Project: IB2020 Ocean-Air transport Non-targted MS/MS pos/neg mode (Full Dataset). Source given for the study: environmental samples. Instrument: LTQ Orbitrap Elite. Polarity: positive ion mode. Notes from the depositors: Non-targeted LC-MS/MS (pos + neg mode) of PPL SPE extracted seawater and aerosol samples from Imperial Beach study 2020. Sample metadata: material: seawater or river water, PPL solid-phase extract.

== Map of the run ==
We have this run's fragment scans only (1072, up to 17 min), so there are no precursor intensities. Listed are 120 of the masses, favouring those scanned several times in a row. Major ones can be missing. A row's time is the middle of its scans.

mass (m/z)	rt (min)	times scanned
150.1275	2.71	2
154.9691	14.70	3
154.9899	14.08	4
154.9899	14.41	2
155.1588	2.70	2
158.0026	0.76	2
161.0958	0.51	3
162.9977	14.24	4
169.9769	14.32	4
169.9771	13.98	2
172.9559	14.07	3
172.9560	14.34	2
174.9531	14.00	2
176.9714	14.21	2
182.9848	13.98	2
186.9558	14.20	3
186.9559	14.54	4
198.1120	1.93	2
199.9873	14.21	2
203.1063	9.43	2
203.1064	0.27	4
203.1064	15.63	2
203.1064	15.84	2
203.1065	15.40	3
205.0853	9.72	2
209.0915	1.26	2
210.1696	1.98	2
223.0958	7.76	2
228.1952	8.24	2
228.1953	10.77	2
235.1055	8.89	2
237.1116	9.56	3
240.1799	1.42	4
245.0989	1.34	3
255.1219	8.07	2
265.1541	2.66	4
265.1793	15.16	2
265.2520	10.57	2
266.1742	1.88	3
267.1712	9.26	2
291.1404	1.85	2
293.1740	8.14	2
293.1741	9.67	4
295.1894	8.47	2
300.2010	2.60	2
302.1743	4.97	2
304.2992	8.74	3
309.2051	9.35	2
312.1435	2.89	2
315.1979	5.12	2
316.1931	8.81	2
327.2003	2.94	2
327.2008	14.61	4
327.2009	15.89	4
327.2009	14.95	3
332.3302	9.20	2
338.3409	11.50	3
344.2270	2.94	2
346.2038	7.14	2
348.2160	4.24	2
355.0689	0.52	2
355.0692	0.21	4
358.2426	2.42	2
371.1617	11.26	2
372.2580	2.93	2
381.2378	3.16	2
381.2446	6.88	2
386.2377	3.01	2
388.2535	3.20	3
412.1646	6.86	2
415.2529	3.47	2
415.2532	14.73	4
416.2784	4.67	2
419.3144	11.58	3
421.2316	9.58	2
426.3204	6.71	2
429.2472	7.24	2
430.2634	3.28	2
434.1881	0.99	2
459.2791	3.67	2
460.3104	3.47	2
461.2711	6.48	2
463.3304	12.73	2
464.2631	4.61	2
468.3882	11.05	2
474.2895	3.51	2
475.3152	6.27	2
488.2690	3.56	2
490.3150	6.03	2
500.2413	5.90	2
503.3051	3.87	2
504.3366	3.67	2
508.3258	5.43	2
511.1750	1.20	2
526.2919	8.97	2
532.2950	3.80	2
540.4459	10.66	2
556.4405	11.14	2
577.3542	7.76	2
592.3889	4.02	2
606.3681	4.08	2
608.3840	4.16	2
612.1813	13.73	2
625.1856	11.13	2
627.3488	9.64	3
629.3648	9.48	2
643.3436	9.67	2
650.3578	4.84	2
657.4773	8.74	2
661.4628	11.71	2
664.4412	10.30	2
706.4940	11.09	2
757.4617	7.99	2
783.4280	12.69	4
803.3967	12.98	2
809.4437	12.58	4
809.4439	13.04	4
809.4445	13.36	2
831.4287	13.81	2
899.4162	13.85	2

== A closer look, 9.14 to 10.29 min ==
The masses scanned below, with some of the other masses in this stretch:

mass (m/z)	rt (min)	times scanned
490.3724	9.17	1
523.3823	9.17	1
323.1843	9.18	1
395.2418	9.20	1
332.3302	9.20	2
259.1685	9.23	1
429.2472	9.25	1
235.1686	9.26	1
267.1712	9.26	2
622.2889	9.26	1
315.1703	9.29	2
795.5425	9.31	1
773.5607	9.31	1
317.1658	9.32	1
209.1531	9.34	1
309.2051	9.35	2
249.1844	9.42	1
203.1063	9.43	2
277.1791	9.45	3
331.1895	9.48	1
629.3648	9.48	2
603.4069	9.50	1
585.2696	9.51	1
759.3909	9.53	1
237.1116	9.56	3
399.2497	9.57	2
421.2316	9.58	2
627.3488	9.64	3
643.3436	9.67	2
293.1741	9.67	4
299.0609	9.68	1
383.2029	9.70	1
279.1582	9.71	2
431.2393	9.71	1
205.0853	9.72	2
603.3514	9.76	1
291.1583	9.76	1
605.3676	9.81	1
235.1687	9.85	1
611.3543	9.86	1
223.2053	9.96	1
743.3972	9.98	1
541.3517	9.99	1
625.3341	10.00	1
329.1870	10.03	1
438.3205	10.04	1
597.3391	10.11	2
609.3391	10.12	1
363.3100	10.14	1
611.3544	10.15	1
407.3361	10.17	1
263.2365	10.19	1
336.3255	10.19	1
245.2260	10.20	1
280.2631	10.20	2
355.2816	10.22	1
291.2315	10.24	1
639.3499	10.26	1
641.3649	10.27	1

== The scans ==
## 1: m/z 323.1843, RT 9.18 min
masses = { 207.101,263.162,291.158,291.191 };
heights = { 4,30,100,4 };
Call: Likely formula C18H26O5 ([M+H]+, ion C18H27O5+).
Peaks: 291.158: C17H23O4+; 263.162: C16H23O3+; 207.101: C12H15O3+

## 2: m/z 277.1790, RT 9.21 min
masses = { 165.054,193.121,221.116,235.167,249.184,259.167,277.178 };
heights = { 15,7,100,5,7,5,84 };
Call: Ion formula C17H25O3+; adduct and structure open.
Peaks: 277.178: precursor; 259.167: C17H23O2+; 249.184: C16H25O2+; 235.167: C15H23O2+; 221.116: C13H17O3+; 193.121: C12H17O2+; 165.054: C9H9O3+

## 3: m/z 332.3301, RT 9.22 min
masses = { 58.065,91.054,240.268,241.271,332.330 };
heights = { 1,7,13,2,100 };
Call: Benzyl-dimethyl-tetradecylammonium, CCCCCCCCCCCCCC[N+](C)(C)Cc1ccccc1 or a close isomer (C23H42N, [M]+). Likely class: Benzene and substituted derivatives.
Peaks: 332.330: precursor; 240.268: C16H34N+; 91.054: C7H7+; 58.065: C3H8N+

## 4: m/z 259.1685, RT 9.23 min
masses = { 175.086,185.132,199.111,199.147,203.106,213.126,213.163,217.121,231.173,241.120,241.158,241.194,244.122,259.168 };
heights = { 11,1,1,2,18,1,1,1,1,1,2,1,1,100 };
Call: Ion formula C17H23O2+; adduct and structure open.
Peaks: 259.168: precursor; 241.158: C17H21O+; 231.173: C16H23O+; 217.121: C14H17O2+; 213.163: C16H21+; 213.126: C15H17O+; 203.106: C13H15O2+; 199.147: C15H19+; 199.111: C14H15O+; 185.132: C14H17+

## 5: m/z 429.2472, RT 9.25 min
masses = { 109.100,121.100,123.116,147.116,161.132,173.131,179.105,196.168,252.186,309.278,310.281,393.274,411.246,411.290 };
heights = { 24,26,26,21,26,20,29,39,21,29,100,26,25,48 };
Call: Best ion formula, uncertain: C22H37O8+. This scan alone may not settle the call.
Peaks: 252.186: C19H24+•; 179.105: C11H15O2+; 173.131: C13H17+; 161.132: C12H17+; 147.116: C11H15+; 123.116: C9H15+; 121.100: C9H13+; 109.100: C8H13+

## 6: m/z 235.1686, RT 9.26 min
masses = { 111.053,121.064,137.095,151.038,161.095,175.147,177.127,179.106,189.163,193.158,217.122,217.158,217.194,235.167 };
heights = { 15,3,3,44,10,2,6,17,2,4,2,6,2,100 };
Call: Likely formula C15H22O2 ([M+H]+, ion C15H23O2+).

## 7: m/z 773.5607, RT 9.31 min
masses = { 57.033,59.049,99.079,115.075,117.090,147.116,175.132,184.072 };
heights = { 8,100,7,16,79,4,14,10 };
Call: [M+H]+ of C39H80O14, probably CC(O)COC(C)COC(C)COC(C)COC(C)COC(C)COC(C)COC(C)COC(C)COC(C)COC(C)COC(C)COC(C)CO. Likely class: Organooxygen compounds.
Peaks: 175.132: C9H19O3+; 147.116: C11H15+; 117.090: C6H13O2+; 115.075: C6H11O2+; 99.079: C6H11O+; 59.049: C3H7O+; 57.033: C3H5O+
Possible structures for C39H80O14 [M+H]+ (probability): CC(O)COC(C)COC(C)COC(C)COC(C)COC(C)COC(C)COC(C)COC(C)COC(C)COC(C)COC(C)COC(C)CO, p=0.74; none of these, p=0.26

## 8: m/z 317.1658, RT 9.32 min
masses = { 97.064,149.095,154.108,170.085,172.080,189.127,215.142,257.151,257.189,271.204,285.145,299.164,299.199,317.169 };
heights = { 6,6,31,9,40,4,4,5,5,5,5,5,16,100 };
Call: Fragments with one fitting formula: 154.108 C6H12N5+, 149.095 C10H13O+, 97.064 C6H9O+. No formula scored well. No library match.

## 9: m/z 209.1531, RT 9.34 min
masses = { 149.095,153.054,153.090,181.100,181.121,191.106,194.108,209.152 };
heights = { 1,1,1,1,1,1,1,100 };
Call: Ion formula C13H21O2+; adduct and structure open. This scan alone may not settle the call.

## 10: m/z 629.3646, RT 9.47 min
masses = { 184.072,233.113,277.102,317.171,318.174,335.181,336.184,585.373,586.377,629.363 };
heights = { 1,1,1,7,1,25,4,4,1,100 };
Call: Likely formula C34H54O9 ([M+Na]+, ion C34H54NaO9+).
Peaks: 629.363: precursor; 585.373: C33H54NaO7+; 335.181: C17H28NaO5+; 317.171: C17H26NaO4+; 277.102: C13H18NaO5+; 233.113: C12H18NaO3+

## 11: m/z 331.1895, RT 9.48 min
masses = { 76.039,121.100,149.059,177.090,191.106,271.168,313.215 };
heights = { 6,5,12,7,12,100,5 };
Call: Likely formula C20H26O4 ([M+H]+, ion C20H27O4+).
Peaks: 271.168: C18H23O2+; 191.106: C12H15O2+; 177.090: C11H13O2+; 149.059: C9H9O2+; 121.100: C9H13+

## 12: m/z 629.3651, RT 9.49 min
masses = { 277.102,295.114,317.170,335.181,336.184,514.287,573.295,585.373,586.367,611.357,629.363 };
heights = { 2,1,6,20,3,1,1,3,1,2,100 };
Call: Likely formula C34H54O9 ([M+Na]+, ion C34H54NaO9+).
Peaks: 629.363: precursor; 585.373: C33H54NaO7+; 335.181: C17H28NaO5+; 317.170: C17H26NaO4+; 295.114: C13H20NaO6+; 277.102: C13H18NaO5+

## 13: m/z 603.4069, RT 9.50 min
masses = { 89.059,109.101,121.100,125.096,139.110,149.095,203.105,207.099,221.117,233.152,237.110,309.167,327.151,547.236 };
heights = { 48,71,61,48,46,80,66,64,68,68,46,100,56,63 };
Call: Likely formula C32H58O10 ([M+H]+, ion C32H59O10+). This scan alone may not settle the call.
Peaks: 309.167: C17H25O5+; 233.152: C15H21O2+; 221.117: C13H17O3+; 203.105: C13H15O2+; 149.095: C10H13O+; 139.110: C9H15O+; 125.096: C8H13O+; 121.100: C9H13+; 109.101: C8H13+; 89.059: C4H9O2+
Possible structures for C32H58O10 [M+H]+ (probability): Igepal CA, CC(C)(C)CC(C)(C)c1ccc(OCCOCCOCCOCCOCCOCCOCCOCCOCCO)cc1, p=0.46; none of these, p=0.54

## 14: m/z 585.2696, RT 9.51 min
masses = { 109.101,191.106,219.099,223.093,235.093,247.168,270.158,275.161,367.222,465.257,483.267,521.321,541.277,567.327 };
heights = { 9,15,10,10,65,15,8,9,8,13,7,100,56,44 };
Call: Best ion formula, uncertain: C33H37N4O6+. This scan alone may not settle the call.

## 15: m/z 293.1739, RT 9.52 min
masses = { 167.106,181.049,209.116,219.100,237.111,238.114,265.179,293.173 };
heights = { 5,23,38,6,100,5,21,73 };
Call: Likely formula C17H24O4 ([M+H]+, ion C17H25O4+).
Peaks: 293.173: precursor; 265.179: C16H25O3+; 237.111: C13H17O4+; 219.100: C13H15O3+; 209.116: C12H17O3+; 181.049: C9H9O4+; 167.106: C10H15O2+

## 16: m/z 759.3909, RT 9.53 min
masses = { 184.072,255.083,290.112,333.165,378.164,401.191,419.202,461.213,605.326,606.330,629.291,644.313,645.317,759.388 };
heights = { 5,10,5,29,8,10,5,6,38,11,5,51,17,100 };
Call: Best ion formula, uncertain: C39H60NaO13+.
Peaks: 759.388: precursor; 644.313: C33H49NaO11+•; 605.326: C31H50NaO10+; 419.202: C21H32NaO7+; 401.191: C21H30NaO6+; 333.165: C17H26NaO5+; 255.083: C10H16NaO6+

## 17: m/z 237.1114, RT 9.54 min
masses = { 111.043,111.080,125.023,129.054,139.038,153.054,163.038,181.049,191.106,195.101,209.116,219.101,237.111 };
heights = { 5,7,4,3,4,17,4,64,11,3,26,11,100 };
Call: Ion formula C13H17O4+; adduct and structure open.
Peaks: 237.111: precursor; 219.101: C13H15O3+; 209.116: C12H17O3+; 195.101: C11H15O3+; 191.106: C12H15O2+; 181.049: C9H9O4+; 163.038: C9H7O3+; 153.054: C8H9O3+; 139.038: C7H7O3+; 129.054: C6H9O3+; 125.023: C6H5O3+; 111.080: C7H11O+; 111.043: C6H7O2+

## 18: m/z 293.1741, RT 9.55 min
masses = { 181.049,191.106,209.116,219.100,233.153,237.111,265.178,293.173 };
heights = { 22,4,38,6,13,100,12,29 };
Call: Likely formula C17H24O4 ([M+H]+, ion C17H25O4+).
Peaks: 293.173: precursor; 265.178: C16H25O3+; 237.111: C13H17O4+; 233.153: C15H21O2+; 219.100: C13H15O3+; 209.116: C12H17O3+; 191.106: C12H15O2+; 181.049: C9H9O4+

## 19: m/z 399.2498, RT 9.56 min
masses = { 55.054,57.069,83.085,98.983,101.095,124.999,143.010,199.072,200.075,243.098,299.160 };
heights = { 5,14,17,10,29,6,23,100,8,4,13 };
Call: C18H39O7P, seen as [M+H]+. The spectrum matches Tri(butoxyethyl)phosphate, CCCCOCCOP(=O)(OCCOCCCC)OCCOCCCC (MSI level 2).
Peaks: 299.160: C12H28O6P+; 243.098: C8H20O6P+; 199.072: C6H16O5P+; 143.010: C2H8O5P+; 124.999: C2H6O4P+; 101.095: C6H13O+; 98.983: H4O4P+; 83.085: C6H11+; 57.069: C4H9+

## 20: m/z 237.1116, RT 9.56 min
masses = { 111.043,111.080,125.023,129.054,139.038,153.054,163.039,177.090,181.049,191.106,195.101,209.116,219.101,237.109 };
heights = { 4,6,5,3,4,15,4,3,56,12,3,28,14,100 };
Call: Ion formula C13H17O4+; adduct and structure open.
Peaks: 237.109: precursor; 219.101: C13H15O3+; 209.116: C12H17O3+; 195.101: C11H15O3+; 191.106: C12H15O2+; 181.049: C9H9O4+; 177.090: C11H13O2+; 163.039: C9H7O3+; 153.054: C8H9O3+; 139.038: C7H7O3+; 129.054: C6H9O3+; 125.023: C6H5O3+; 111.080: C7H11O+; 111.043: C6H7O2+

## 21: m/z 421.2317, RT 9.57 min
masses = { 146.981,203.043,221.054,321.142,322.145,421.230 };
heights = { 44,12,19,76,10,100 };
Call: Elutes with scan 19, and the two masses fit one molecule, C18H39O7P, as [M+H]+ there and [M+Na]+ here. So this ion is probably C18H39NaO7P+.
Peaks: 421.230: precursor; 321.142: C12H27NaO6P+; 221.054: C6H15NaO5P+; 203.043: C6H13NaO4P+; 146.981: C2H5NaO4P+
Possible structures for C18H39O7P [M+Na]+ (probability): Tri(butoxyethyl)phosphate, CCCCOCCOP(=O)(OCCOCCCC)OCCOCCCC, p=0.17; none of these, p=0.83

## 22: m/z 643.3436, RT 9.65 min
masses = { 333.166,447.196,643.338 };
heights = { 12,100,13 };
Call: Likely formula C34H52O10 ([M+Na]+, ion C34H52NaO10+).
Peaks: 643.338: precursor; 447.196: C22H32NaO8+; 333.166: C17H26NaO5+

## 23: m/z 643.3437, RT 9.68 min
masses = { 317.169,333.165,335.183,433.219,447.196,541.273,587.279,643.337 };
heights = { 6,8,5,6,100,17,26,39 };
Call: Likely formula C34H52O10 ([M+Na]+, ion C34H52NaO10+).
Peaks: 643.337: precursor; 587.279: C30H44NaO10+; 541.273: C29H42NaO8+; 447.196: C22H32NaO8+; 433.219: C24H33O7+; 335.183: C19H27O5+; 333.165: C17H26NaO5+

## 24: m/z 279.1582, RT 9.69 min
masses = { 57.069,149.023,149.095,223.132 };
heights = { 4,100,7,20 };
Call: Likely formula C16H22O4 ([M+H]+, ion C16H23O4+).
Peaks: 223.132: C13H19O3+; 149.095: C10H13O+; 149.023: C8H5O3+; 57.069: C4H9+

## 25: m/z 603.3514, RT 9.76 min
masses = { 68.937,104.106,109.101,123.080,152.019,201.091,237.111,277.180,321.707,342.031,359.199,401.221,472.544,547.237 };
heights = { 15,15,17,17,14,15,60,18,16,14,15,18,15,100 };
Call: Fragments with one fitting formula: 109.101 C8H13+, 104.106 C5H14NO+. No formula scored well. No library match.

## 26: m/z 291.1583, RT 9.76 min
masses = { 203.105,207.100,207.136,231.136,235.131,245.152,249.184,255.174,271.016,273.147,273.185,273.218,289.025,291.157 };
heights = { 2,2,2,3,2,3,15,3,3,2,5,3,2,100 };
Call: Best ion formula, uncertain: C17H23O4+.
Peaks: 291.157: precursor; 273.147: C17H21O3+; 245.152: C16H21O2+; 235.131: C14H19O3+; 231.136: C15H19O2+; 207.136: C13H19O2+; 207.100: C12H15O3+; 203.105: C13H15O2+

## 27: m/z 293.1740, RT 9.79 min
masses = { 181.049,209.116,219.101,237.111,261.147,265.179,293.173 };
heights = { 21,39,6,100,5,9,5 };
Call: Ion formula C17H25O4+; adduct and structure open.
Peaks: 293.173: precursor; 265.179: C16H25O3+; 261.147: C16H21O3+; 237.111: C13H17O4+; 219.101: C13H15O3+; 209.116: C12H17O3+; 181.049: C9H9O4+

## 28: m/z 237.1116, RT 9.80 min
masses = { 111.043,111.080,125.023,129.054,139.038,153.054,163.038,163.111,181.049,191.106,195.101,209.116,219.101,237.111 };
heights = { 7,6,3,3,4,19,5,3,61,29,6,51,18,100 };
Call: Ion formula C13H17O4+; adduct and structure open.
Peaks: 237.111: precursor; 219.101: C13H15O3+; 209.116: C12H17O3+; 195.101: C11H15O3+; 191.106: C12H15O2+; 181.049: C9H9O4+; 163.111: C11H15O+; 163.038: C9H7O3+; 153.054: C8H9O3+; 139.038: C7H7O3+; 129.054: C6H9O3+; 125.023: C6H5O3+; 111.080: C7H11O+; 111.043: C6H7O2+

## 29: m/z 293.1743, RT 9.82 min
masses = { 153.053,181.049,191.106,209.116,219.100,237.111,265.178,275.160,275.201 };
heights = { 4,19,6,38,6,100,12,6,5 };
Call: Ion formula C17H25O4+; adduct and structure open.
Peaks: 265.178: C16H25O3+; 237.111: C13H17O4+; 219.100: C13H15O3+; 209.116: C12H17O3+; 191.106: C12H15O2+; 181.049: C9H9O4+; 153.053: C8H9O3+

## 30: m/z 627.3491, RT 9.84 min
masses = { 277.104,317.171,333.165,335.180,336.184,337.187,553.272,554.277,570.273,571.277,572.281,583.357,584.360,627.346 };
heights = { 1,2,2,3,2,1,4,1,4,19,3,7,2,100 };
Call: Best ion formula, uncertain: C34H52NaO9+.

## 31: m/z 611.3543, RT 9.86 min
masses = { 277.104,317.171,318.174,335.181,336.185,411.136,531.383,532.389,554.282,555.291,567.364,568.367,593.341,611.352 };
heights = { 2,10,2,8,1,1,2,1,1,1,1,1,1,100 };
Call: Ion formula C34H52NaO8+; adduct and structure open.
Peaks: 611.352: precursor; 593.341: C34H50NaO7+; 555.291: C30H44NaO8+; 335.181: C17H28NaO5+; 317.171: C17H26NaO4+; 277.104: C13H18NaO5+

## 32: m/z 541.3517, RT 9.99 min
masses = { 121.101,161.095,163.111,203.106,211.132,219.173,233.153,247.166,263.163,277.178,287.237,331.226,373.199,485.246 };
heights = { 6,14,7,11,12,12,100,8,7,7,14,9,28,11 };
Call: No formula scored well. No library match.

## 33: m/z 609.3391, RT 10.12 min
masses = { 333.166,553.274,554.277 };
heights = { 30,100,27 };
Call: Best ion formula, uncertain: C34H50NaO8+.
Peaks: 553.274: C30H42NaO8+; 333.166: C17H26NaO5+

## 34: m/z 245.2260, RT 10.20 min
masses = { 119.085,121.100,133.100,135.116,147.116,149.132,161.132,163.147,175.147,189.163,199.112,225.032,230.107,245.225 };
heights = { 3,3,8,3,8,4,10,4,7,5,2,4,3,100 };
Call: Ion formula C18H29+; adduct and structure open. Possibly formed in the source.
Peaks: 245.225: precursor; 189.163: C14H21+; 175.147: C13H19+; 163.147: C12H19+; 161.132: C12H17+; 149.132: C11H17+; 147.116: C11H15+; 135.116: C10H15+; 133.100: C10H13+; 121.100: C9H13+; 119.085: C9H11+

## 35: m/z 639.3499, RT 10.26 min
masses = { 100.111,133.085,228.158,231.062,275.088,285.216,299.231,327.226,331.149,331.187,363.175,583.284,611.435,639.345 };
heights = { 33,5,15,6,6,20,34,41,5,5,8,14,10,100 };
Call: Mass differences fit C4H8 to 583.284. Fragments with one fitting formula: 133.085 C6H13O3+, 100.111 C6H14N+. No formula scored well. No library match.

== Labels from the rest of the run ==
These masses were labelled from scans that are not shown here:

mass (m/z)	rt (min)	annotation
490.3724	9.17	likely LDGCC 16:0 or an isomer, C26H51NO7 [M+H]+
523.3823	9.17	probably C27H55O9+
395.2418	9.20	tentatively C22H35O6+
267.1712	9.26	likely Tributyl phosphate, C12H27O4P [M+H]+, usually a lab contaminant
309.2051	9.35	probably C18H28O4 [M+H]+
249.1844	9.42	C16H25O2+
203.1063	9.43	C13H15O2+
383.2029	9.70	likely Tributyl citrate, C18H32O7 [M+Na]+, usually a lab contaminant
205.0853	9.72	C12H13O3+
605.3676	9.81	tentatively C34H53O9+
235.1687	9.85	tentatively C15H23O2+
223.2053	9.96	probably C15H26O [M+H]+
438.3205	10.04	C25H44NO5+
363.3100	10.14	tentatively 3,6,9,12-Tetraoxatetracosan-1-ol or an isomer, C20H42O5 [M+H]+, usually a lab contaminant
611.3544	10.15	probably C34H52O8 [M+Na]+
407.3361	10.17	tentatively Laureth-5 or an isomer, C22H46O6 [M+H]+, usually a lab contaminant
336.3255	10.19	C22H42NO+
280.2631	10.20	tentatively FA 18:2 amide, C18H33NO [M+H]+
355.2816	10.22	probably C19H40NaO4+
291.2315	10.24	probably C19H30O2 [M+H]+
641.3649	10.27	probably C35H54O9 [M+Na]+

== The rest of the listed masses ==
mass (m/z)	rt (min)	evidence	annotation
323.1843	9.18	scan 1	probably C18H26O5 [M+H]+
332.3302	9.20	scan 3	Benzyl-dimethyl-tetradecylammonium or an isomer, C23H42N [M]+, usually a lab contaminant
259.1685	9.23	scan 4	C17H23O2+
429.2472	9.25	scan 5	tentatively C22H37O8+
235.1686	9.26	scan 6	probably C15H22O2 [M+H]+
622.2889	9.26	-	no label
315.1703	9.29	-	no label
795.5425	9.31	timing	probably [M+Na]+ of the molecule that gives 773.5607 (C39H80O14), usually a lab contaminant
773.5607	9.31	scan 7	likely CC(O)COC(C)COC(C)COC(C)COC(C)COC(C)COC(C)COC(C)COC(C)COC(C)COC(C)COC(C)COC(C)CO, C39H80O14 [M+H]+, usually a lab contaminant
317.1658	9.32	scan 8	no label
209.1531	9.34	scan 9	probably C13H21O2+
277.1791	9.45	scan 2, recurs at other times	C17H25O3+ (perhaps background, or a peak's tail)
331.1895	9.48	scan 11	probably C20H26O4 [M+H]+
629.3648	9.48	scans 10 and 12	probably C34H54O9 [M+Na]+
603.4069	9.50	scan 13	probably C32H58O10 [M+H]+
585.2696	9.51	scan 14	tentatively C33H37N4O6+
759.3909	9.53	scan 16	tentatively C39H60NaO13+
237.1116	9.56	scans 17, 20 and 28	C13H17O4+
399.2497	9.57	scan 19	putatively Tri(butoxyethyl)phosphate, C18H39O7P [M+H]+, usually a lab contaminant
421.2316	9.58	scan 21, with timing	probably [M+Na]+ of the molecule that gives 399.2497 (putatively Tri(butoxyethyl)phosphate), usually a lab contaminant
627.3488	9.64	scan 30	tentatively C34H52NaO9+
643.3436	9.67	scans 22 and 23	probably C34H52O10 [M+Na]+
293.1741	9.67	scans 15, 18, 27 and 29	probably C17H24O4 [M+H]+
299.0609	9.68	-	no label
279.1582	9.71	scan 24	probably C16H22O4 [M+H]+
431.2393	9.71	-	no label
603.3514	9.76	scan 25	no label
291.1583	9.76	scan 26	tentatively C17H23O4+
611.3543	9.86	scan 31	C34H52NaO8+
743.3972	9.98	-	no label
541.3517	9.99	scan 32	no label
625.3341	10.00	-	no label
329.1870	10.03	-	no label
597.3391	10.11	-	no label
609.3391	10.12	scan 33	tentatively C34H50NaO8+
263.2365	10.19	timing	probably [M+H-NH3]+ of the molecule that gives 280.2631 (tentatively FA 18:2 amide)
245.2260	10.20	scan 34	C18H29+
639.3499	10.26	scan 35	no label

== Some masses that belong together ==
- At 9.31 min, 2 masses probably come from one molecule, likely CC(O)COC(C)COC(C)COC(C)COC(C)COC(C)COC(C)COC(C)COC(C)COC(C)COC(C)COC(C)COC(C)CO (C39H80O14), usually a lab contaminant: 773.5607 [M+H]+ and 795.5425 [M+Na]+.
- At 9.57 min, 2 masses probably come from one molecule, putatively Tri(butoxyethyl)phosphate (C18H39O7P), usually a lab contaminant: 399.2497 [M+H]+ and 421.2316 [M+Na]+.
- At 10.20 min, 2 masses probably come from one molecule, tentatively FA 18:2 amide (C18H33NO): 280.2631 [M+H]+ and 263.2365 [M+H-NH3]+.